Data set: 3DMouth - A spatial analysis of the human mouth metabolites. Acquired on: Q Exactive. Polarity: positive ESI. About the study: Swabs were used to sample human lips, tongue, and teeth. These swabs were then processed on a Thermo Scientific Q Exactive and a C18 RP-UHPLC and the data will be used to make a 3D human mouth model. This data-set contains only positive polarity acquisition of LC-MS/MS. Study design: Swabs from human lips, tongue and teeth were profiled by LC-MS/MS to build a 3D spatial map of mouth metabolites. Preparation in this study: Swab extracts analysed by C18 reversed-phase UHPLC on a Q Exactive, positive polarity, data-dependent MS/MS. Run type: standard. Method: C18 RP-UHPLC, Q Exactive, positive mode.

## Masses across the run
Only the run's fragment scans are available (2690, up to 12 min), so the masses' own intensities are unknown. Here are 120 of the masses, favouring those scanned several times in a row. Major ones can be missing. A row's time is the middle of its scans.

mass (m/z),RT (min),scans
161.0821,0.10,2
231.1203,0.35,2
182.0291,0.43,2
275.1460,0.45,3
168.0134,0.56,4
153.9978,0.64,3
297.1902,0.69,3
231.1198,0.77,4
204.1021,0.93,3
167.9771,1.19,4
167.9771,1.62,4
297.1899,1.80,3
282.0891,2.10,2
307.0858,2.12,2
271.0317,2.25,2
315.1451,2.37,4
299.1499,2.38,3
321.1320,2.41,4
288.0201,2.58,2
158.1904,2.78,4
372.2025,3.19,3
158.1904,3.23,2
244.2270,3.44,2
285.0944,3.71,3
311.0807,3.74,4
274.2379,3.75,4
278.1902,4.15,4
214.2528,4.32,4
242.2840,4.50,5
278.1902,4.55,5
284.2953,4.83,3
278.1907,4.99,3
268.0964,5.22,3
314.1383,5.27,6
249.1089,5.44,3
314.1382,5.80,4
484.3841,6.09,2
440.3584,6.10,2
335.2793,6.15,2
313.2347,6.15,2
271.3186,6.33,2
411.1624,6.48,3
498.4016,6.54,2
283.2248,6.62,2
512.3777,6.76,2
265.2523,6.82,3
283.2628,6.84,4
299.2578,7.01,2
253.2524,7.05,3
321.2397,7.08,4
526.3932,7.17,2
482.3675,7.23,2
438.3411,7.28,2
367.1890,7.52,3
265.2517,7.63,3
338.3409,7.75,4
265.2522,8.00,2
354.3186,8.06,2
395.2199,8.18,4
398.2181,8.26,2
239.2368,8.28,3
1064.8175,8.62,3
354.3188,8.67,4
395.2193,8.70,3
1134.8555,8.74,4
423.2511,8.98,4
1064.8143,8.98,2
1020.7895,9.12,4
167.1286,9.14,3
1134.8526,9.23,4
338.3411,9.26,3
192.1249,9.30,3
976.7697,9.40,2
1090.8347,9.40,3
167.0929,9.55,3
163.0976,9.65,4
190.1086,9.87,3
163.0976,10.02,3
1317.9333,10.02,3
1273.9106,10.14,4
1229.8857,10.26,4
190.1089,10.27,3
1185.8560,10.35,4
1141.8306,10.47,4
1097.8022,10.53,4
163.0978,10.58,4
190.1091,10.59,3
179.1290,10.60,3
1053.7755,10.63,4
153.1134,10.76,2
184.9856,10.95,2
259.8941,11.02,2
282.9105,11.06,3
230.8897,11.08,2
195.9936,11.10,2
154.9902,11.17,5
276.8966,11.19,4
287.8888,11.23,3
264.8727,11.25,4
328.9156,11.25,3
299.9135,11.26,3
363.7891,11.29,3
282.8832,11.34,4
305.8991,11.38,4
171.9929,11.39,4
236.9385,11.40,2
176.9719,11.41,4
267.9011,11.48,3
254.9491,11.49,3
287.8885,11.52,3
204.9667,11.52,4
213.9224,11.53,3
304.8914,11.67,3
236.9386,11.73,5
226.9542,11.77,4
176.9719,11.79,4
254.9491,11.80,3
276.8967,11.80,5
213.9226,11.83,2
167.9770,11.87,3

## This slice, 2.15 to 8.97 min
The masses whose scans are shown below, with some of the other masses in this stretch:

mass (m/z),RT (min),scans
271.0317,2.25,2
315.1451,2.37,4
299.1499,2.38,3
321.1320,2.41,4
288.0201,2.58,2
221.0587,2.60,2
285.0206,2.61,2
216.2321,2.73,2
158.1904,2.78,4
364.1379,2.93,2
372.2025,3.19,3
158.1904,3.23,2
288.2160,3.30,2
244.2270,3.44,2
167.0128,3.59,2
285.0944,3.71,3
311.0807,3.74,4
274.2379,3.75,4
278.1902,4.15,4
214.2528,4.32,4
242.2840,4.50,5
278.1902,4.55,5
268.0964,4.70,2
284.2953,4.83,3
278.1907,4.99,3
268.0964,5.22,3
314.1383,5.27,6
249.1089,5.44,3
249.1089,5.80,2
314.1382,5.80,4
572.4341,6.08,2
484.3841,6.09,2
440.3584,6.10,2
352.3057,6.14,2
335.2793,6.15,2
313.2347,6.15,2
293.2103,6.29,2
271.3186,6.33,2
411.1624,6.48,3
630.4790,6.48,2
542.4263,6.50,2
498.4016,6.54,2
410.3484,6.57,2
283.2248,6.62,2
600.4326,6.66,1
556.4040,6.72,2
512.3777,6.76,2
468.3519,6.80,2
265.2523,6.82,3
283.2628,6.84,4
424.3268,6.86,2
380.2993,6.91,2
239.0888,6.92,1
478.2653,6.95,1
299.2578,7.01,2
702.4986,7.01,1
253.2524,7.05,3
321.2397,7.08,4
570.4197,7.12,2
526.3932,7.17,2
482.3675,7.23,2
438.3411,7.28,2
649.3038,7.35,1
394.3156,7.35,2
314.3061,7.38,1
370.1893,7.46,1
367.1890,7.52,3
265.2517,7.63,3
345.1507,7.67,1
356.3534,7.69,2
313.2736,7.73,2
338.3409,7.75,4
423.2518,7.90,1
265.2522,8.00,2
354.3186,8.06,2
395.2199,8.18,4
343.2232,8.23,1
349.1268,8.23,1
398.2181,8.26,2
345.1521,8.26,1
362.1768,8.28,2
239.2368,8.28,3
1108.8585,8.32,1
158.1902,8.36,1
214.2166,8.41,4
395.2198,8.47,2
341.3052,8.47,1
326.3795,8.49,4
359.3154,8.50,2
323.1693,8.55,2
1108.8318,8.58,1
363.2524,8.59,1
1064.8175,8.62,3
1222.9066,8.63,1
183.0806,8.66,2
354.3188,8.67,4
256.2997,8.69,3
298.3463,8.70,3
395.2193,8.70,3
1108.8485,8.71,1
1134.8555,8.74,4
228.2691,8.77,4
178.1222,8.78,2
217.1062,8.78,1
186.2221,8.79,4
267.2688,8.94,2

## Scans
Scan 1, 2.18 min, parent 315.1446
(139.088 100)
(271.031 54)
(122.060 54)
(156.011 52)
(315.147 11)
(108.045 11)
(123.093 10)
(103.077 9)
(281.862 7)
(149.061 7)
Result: Low-mass fragments fit 123.093 C7H11N2+. Formula: undetermined. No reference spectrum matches.

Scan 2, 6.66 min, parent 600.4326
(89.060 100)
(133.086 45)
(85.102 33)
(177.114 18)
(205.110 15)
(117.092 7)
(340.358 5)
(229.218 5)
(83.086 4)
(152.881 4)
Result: Ion C29H62NO11+, likely [M+NH4]+ of C29H58O11; structure open. A better scan would help confirm this.
Ranked candidates for C29H58O11 [M+NH4]+: CCCCCCCCCCCOCCOCCOCCOCCOCCOCCOCCOCCOCC(=O)O (in silico) 0.12 | CCCCCCCCCCC(=O)OCCOCCOCCOCCOCCOCCOCCOCCOCCO (in silico) 0.03 | something else 0.85
Assigned peaks: m/z 83.086 C6H11+ | m/z 85.102 C6H13+ | m/z 89.060 C4H9O2+ | m/z 117.092 C6H13O2+ | m/z 133.086 C6H13O3+ | m/z 177.114 C8H17O4+ | m/z 229.218 C14H29O2+ | m/z 340.358 C22H46NO+

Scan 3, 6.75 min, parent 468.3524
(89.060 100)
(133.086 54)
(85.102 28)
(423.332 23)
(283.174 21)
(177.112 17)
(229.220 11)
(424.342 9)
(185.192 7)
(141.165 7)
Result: Mass differences fit CH3NO to 423.332. Low-mass fragments fit 141.165 C10H21+, 89.060 C4H9O2+, 85.102 C6H13+. Often a marker: 89.060 (polyethylene glycol unit); isomers are possible. Formula candidates: C23H50NO8+, score 0.35. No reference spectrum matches.

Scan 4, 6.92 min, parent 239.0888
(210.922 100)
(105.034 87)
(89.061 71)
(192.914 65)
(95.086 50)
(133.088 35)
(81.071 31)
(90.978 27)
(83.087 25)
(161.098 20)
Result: Ion formula C10H16NaO5+; adduct and structure open. Another ion of the same compound would help confirm this.
Assigned peaks: m/z 81.071 C6H9+ (C4H7NaO5 lost) | m/z 83.087 C6H11+ (C4H5NaO5 lost) | m/z 89.061 C4H9O2+ (C6H7NaO3 lost) | m/z 90.978 C3NaO2+ (C7H16O3 lost) | m/z 95.086 C7H11+ (C3H5NaO5 lost) | m/z 105.034 C7H5O+ | m/z 133.088 C6H13O3+ (C4H3NaO2 lost)

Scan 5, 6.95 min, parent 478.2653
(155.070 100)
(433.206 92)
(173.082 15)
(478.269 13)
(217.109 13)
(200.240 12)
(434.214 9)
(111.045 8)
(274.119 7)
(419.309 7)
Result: Mass differences fit C2H7N to 433.206. Formula candidates: C26H40NO5S+, score 0.08. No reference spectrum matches.

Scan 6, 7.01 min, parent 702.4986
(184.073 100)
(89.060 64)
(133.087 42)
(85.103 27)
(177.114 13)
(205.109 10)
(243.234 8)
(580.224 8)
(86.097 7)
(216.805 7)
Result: Low-mass fragments fit 89.060 C4H9O2+, 86.097 C5H12N+, 85.103 C6H13+. Often a marker: 89.060 (polyethylene glycol unit); isomers are possible. Formula: undetermined. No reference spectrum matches.

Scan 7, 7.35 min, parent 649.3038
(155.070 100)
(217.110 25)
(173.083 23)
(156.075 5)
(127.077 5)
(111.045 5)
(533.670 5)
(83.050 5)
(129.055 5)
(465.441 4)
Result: Tentative composition C30H49O15+.
Ranked candidates for C30H48O15 [M+H]+: O=C1CCCCC(=O)OCCOCCOC(=O)CCCCC(=O)OCCOCCOC(=O)CCCCC(=O)OCCOCCO1 (in silico) 0.22 | something else 0.78
Assigned peaks: m/z 83.050 C5H7O+ | m/z 111.045 C6H7O2+ | m/z 127.077 C7H11O2+ | m/z 129.055 C6H9O3+ | m/z 155.070 C8H11O3+ | m/z 173.083 C8H13O4+ | m/z 217.110 C10H17O5+

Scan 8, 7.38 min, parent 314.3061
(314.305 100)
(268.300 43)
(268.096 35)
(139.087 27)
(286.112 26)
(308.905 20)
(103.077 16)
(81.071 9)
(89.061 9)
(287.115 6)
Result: Tentative composition C19H40NO2+. This spectrum alone may not be enough to confirm it.

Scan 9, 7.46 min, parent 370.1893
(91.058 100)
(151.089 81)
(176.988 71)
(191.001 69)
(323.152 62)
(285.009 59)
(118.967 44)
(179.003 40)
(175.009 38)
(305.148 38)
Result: Formula: undetermined. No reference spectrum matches.

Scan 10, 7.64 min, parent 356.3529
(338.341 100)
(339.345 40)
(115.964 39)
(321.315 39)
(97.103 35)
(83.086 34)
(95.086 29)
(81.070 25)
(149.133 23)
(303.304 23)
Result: Ion C22H46NO2+, likely [M+H]+ of C22H45NO2; structure open.
Assigned peaks: m/z 81.070 C6H9+ | m/z 83.086 C6H11+ | m/z 95.086 C7H11+ | m/z 97.103 C7H13+ | m/z 149.133 C11H17+ | m/z 303.304 C22H39+ (2 H2O + NH3 lost) | m/z 321.315 C22H41O+ (H2O + NH3 lost) | m/z 338.341 C22H44NO+ (H2O lost)

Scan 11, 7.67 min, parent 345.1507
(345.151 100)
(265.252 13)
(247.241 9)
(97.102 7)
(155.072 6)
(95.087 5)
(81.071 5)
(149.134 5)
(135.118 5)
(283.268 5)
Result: Ion formula C14H26NaO8+; adduct and structure open. Another ion of the same compound would help confirm this.
Assigned peaks: m/z 81.071 C6H9+ | m/z 95.087 C7H11+ | m/z 97.102 C7H13+ | m/z 135.118 C10H15+ | m/z 149.134 C11H17+ | m/z 155.072 C8H11O3+ | m/z 345.151 precursor

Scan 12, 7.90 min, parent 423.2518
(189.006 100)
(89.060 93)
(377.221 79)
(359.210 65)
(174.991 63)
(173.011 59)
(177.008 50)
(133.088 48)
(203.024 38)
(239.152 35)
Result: Low-mass fragments fit 89.060 C4H9O2+. Often a marker: 89.060 (polyethylene glycol unit); isomers are possible. Formula: undetermined. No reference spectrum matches.

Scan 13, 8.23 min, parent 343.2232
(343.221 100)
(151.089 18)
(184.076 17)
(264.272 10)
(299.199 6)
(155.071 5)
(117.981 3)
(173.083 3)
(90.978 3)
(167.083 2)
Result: Formula: undetermined. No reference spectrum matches.

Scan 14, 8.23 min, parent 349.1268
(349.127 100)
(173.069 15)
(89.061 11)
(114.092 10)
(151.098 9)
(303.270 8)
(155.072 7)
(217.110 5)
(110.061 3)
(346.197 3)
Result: Low-mass fragments fit 89.061 C4H9O2+. Often a marker: 89.061 (polyethylene glycol unit); isomers are possible. Formula: undetermined. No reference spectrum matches.

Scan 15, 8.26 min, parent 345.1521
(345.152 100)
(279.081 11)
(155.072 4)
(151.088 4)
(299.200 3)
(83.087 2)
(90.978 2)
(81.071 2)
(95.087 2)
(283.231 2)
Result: Ion formula C14H26NaO8+; adduct and structure open. Another ion of the same compound would help confirm this.

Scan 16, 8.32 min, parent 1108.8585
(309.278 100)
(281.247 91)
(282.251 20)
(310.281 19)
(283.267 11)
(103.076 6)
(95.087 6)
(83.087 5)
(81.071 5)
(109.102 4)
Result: Low-mass fragments fit 95.087 C7H11+, 83.087 C6H11+. Formula: undetermined. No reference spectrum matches.

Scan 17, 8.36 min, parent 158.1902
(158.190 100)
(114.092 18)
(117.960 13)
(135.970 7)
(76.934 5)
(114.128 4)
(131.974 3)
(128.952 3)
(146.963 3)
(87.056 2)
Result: Tentative composition C10H24N+. This spectrum alone may not be enough to confirm it.

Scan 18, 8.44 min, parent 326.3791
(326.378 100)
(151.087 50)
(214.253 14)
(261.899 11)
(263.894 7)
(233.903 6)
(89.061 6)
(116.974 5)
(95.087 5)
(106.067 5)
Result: Tentative composition C22H48N+. This spectrum alone may not be enough to confirm it.

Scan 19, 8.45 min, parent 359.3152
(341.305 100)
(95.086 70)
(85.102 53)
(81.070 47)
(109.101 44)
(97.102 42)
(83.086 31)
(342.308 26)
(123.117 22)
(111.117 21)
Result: Level 3: C21H42O4 | [M+H]+ | MG 18:0 or isomer. Branching and the place of the chain on the backbone are not determined.
Assigned peaks: m/z 81.070 C6H9+ | m/z 83.086 C6H11+ | m/z 85.102 C6H13+ | m/z 95.086 C7H11+ | m/z 97.102 C7H13+ | m/z 109.101 C8H13+ | m/z 111.117 C8H15+ | m/z 123.117 C9H15+ | m/z 341.305 C21H41O3+ (H2O lost)

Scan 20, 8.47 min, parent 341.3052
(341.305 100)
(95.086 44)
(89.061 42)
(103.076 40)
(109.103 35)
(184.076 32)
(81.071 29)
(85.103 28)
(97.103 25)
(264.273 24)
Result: Elutes with scan 19, and together they fit one molecule, C21H42O4, as [M+H]+ there and [M+H-H2O]+ here. Without that clue: Low-mass fragments fit 109.103 C8H13+, 97.103 C7H13+, 89.061 C4H9O2+, 85.103 C6H13+, 81.071 C6H9+. Often a marker: 89.061 (polyethylene glycol unit); isomers are possible. Formula: undetermined. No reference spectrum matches.

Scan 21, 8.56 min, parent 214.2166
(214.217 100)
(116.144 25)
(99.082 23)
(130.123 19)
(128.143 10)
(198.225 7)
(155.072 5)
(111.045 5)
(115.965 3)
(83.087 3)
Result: Ion C13H28NO+, likely [M+H]+ of C13H27NO; structure open. A better scan would help confirm this.
Assigned peaks: m/z 83.087 C6H11+ (C7H17NO lost) | m/z 99.082 C6H11O+ (C7H17N lost) | m/z 116.144 C7H18N+ (C6H10O lost) | m/z 128.143 C8H18N+ (C5H10O lost) | m/z 130.123 C7H16NO+ (C6H12 lost) | m/z 214.217 precursor

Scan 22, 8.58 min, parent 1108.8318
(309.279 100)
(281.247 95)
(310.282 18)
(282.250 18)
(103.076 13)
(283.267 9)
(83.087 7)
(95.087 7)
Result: Low-mass fragments fit 95.087 C7H11+, 83.087 C6H11+. Formula: undetermined. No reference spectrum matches.

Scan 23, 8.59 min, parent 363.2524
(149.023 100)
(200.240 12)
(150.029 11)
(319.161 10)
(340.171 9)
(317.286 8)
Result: [M+H]+ of C22H34O4; a weak lead is Diheptyl phthalate, CCCCCCCOC(=O)c1ccccc1C(=O)OCCCCCCC or something close to it.
Ranked candidates for C22H34O4 [M+H]+: Diheptyl phthalate, CCCCCCCOC(=O)c1ccccc1C(=O)OCCCCCCC 0.14 | Diisoheptyl phthalate, CC(C)CCCCOC(=O)c1ccccc1C(=O)OCCCCC(C)C 0.05 | 2-O-nonyl 1-O-pentyl benzene-1,2-dicarboxylate, CCCCCCCCCOC(=O)c1ccccc1C(=O)OCCCCC 0.04 | 2-tetradecoxycarbonylbenzoic acid, CCCCCCCCCCCCCCOC(=O)c1ccccc1C(=O)O 0.03 | something else 0.74
Assigned peaks: m/z 149.023 C8H5O3+

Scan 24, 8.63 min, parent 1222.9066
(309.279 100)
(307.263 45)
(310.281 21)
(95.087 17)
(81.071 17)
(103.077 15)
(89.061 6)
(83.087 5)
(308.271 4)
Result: Ion C66H128NO18+, likely [2M+NH4]+ of C33H62O9; structure open. Another ion of the same compound would help confirm this.
Assigned peaks: m/z 81.071 C6H9+ | m/z 83.087 C6H11+ | m/z 95.087 C7H11+ | m/z 103.077 C5H11O2+ | m/z 307.263 C20H35O2+ | m/z 309.279 C20H37O2+

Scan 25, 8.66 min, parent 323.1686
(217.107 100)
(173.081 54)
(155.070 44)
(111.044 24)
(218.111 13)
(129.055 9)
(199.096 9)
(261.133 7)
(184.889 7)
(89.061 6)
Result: Tentative composition C14H27O8+. A better scan would help confirm this.
Assigned peaks: m/z 89.061 C4H9O2+ | m/z 111.044 C6H7O2+ | m/z 129.055 C6H9O3+ (C8H18O5 lost) | m/z 155.070 C8H11O3+ | m/z 173.081 C8H13O4+ (C6H14O4 lost) | m/z 217.107 C10H17O5+ (C4H10O3 lost) | m/z 261.133 C12H21O6+ (C2H6O2 lost)

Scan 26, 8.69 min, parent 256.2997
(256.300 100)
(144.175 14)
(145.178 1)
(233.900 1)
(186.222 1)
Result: Ion formula C17H38N+; adduct and structure open.
Assigned peaks: m/z 144.175 C9H22N+ (C8H16 lost) | m/z 186.222 C12H28N+ (C5H10 lost) | m/z 256.300 precursor

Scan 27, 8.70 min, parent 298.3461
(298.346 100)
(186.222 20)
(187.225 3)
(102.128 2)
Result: Ion formula C20H44N+; adduct and structure open.
Assigned peaks: m/z 102.128 C6H16N+ (C14H28 lost) | m/z 186.222 C12H28N+ (C8H16 lost) | m/z 298.346 precursor

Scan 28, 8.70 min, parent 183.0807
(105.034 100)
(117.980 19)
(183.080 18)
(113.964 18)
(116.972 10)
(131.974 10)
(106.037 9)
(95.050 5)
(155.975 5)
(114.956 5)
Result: Ion formula C11H12NaO+; adduct and structure open. Another ion of the same compound would help confirm this.
Assigned peaks: m/z 95.050 C6H7O+ (C5H5Na lost) | m/z 105.034 C7H5O+ (C4H7Na lost) | m/z 183.080 precursor

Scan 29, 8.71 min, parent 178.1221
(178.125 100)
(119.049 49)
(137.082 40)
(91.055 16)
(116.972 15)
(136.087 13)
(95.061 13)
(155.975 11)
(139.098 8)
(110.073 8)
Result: Ion formula C11H16NO+; adduct and structure open.

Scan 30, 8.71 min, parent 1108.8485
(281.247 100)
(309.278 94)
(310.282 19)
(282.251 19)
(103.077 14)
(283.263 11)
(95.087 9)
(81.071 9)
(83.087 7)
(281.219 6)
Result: Low-mass fragments fit 95.087 C7H11+, 83.087 C6H11+, 81.071 C6H9+. Formula: undetermined. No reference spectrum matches.

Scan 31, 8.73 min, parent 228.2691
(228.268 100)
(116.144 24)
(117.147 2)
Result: Ion formula C15H34N+; adduct and structure open.
Assigned peaks: m/z 116.144 C7H18N+ (C8H16 lost) | m/z 228.268 precursor

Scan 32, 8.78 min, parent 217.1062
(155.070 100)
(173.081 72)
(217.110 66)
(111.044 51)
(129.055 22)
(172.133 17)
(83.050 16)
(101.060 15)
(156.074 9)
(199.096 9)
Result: Ion formula C10H17O5+; adduct and structure open.
Assigned peaks: m/z 83.050 C5H7O+ (C5H10O4 lost) | m/z 101.060 C5H9O2+ (C5H8O3 lost) | m/z 111.044 C6H7O2+ (C4H10O3 lost) | m/z 129.055 C6H9O3+ (C4H8O2 lost) | m/z 155.070 C8H11O3+ (C2H6O2 lost) | m/z 173.081 C8H13O4+ (C2H4O lost) | m/z 199.096 C10H15O4+ (H2O lost) | m/z 217.110 precursor

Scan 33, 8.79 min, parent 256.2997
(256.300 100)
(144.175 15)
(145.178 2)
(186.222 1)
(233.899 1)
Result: Ion formula C17H38N+; adduct and structure open.
Assigned peaks: m/z 144.175 C9H22N+ (C8H16 lost) | m/z 186.222 C12H28N+ (C5H10 lost) | m/z 256.300 precursor

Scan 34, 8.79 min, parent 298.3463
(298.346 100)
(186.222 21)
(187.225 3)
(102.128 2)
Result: Ion formula C20H44N+; adduct and structure open.
Assigned peaks: m/z 102.128 C6H16N+ (C14H28 lost) | m/z 186.222 C12H28N+ (C8H16 lost) | m/z 298.346 precursor

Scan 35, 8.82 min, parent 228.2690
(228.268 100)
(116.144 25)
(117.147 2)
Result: Ion formula C15H34N+; adduct and structure open.
Assigned peaks: m/z 116.144 C7H18N+ (C8H16 lost) | m/z 228.268 precursor

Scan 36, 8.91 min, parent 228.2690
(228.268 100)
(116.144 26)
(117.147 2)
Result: Ion formula C15H34N+; adduct and structure open.
Assigned peaks: m/z 116.144 C7H18N+ (C8H16 lost) | m/z 228.268 precursor

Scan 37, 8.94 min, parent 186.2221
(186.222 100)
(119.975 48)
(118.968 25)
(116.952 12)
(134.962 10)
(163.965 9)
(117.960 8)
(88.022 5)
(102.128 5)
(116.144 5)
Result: Ion formula C12H28N+; adduct and structure open. May be an in-source fragment.

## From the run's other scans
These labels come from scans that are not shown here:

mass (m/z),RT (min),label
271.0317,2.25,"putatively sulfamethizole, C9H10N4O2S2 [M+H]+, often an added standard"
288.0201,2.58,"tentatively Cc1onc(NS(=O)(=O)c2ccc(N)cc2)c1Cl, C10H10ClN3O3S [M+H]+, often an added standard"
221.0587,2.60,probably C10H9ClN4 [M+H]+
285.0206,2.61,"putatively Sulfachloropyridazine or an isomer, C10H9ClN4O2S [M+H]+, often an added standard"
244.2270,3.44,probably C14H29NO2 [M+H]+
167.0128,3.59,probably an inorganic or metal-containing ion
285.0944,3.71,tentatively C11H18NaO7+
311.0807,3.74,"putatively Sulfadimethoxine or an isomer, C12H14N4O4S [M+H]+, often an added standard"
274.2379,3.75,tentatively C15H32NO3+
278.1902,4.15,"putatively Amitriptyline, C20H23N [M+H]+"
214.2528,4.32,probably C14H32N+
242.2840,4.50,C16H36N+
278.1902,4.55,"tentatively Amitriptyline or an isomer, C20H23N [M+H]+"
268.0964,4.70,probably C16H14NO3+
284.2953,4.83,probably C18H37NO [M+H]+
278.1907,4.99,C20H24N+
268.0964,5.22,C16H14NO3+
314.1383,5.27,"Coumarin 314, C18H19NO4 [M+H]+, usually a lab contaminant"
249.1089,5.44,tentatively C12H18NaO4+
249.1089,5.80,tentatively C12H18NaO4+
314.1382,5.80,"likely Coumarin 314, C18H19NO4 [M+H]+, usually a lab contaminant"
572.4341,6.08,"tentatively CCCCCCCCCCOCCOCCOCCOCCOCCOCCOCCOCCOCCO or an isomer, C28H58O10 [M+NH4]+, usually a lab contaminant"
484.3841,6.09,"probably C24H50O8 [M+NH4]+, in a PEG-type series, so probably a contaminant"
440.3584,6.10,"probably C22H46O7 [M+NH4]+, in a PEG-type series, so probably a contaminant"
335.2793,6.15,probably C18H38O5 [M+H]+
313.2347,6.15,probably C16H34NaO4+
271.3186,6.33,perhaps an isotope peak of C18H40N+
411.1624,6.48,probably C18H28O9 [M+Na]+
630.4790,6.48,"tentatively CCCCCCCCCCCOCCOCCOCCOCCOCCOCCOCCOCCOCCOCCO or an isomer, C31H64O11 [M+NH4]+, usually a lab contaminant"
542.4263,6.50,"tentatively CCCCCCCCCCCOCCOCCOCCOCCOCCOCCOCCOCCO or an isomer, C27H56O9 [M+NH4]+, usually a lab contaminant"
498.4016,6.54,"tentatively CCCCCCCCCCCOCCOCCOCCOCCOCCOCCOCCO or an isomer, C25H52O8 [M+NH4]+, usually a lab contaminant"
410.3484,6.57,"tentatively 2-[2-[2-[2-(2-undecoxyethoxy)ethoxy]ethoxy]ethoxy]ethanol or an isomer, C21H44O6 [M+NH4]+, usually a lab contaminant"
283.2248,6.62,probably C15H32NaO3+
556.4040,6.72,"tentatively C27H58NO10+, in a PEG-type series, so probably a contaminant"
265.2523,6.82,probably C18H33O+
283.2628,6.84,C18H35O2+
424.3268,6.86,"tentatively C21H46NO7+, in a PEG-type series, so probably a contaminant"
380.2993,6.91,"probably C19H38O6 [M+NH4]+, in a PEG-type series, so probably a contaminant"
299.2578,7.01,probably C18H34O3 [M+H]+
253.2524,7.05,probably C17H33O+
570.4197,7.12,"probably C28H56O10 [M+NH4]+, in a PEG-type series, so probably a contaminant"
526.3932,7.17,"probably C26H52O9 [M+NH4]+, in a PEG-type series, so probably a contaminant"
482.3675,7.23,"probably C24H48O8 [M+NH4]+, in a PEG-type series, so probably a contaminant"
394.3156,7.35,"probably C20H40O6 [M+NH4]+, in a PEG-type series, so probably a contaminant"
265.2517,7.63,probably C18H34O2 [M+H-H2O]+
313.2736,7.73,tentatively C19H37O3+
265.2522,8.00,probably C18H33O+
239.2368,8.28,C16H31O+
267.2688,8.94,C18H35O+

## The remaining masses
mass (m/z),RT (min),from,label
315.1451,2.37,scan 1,not assigned
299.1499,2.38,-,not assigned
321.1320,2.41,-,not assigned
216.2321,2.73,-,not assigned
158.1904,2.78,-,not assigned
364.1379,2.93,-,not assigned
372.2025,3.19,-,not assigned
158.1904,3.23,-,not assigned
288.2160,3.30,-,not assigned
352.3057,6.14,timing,probably [M+NH4]+ of the molecule that gives 335.2793 (C18H38O5)
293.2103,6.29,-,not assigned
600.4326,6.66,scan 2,"probably C29H58O11 [M+NH4]+, in a PEG-type series, so probably a contaminant"
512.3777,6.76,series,"probably a PEG-type polymer or detergent, in a series with steps of C2H4O"
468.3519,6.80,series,"probably a PEG-type polymer or detergent, in a series with steps of C2H4O"
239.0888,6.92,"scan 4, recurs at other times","probably C10H16NaO5+ (perhaps background, or a peak's tail)"
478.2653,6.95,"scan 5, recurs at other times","not assigned (perhaps background, or a peak's tail)"
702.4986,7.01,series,"probably a PEG-type polymer or detergent, in a series with steps of C2H4O"
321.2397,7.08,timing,probably [M+Na]+ of the molecule that gives 299.2578 (C18H34O3)
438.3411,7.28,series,"probably a PEG-type polymer or detergent, in a series with steps of C2H4O"
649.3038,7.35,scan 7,tentatively C30H49O15+
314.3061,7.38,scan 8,tentatively C19H40NO2+
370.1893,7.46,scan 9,not assigned
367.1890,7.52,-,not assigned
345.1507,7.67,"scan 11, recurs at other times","probably C14H26NaO8+ (perhaps background, or a peak's tail)"
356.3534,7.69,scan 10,probably C22H45NO2 [M+H]+
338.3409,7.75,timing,probably [M+H-H2O]+ of the molecule that gives 356.3534 (C22H45NO2)
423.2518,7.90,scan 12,not assigned
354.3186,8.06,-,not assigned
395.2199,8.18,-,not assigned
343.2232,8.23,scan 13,not assigned
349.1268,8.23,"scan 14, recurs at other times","not assigned (perhaps background, or a peak's tail)"
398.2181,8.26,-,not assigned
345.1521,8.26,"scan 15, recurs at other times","probably C14H26NaO8+ (perhaps background, or a peak's tail)"
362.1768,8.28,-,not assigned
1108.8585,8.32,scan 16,not assigned
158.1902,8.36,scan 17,tentatively C10H24N+
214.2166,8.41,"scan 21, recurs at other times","probably C13H27NO [M+H]+ (perhaps background, or a peak's tail)"
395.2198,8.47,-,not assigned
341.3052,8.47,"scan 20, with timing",probably [M+H-H2O]+ of the molecule that gives 359.3154 (tentatively MG 18:0 or an isomer)
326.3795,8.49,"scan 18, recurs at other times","tentatively C22H48N+ (perhaps background, or a peak's tail)"
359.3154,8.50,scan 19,"tentatively MG 18:0 or an isomer, C21H42O4 [M+H]+"
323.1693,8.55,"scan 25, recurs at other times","tentatively C14H27O8+ (perhaps background, or a peak's tail)"
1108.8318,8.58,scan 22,not assigned
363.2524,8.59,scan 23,"tentatively Diheptyl phthalate or an isomer, C22H34O4 [M+H]+, usually a lab contaminant"
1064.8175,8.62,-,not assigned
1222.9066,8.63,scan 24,probably C33H62O9 [2M+NH4]+
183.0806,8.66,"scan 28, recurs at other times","probably C11H12NaO+ (perhaps background, or a peak's tail)"
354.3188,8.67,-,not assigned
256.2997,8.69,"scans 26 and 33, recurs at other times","C17H38N+ (perhaps background, or a peak's tail)"
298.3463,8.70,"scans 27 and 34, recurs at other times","C20H44N+ (perhaps background, or a peak's tail)"
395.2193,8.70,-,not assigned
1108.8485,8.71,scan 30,not assigned
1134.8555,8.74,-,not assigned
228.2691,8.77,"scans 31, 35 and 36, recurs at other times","C15H34N+ (perhaps background, or a peak's tail)"
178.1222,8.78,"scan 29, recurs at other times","probably C11H16NO+ (perhaps background, or a peak's tail)"
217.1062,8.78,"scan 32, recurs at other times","C10H17O5+ (perhaps background, or a peak's tail)"
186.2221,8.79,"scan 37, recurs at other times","probably C12H28N+ (perhaps background, or a peak's tail)"

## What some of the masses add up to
- At 6.15 min, 2 masses probably come from one molecule, C18H38O5: 335.2793 [M+H]+ and 352.3057 [M+NH4]+.
- At 7.01 min, 2 masses probably come from one molecule, C18H34O3: 299.2578 [M+H]+ and 321.2397 [M+Na]+.
- At 7.69 min, 2 masses probably come from one molecule, C22H45NO2: 356.3534 [M+H]+ and 338.3409 [M+H-H2O]+.
- At 8.50 min, 2 masses probably come from one molecule, tentatively MG 18:0 or an isomer (C21H42O4): 359.3154 [M+H]+ and 341.3052 [M+H-H2O]+.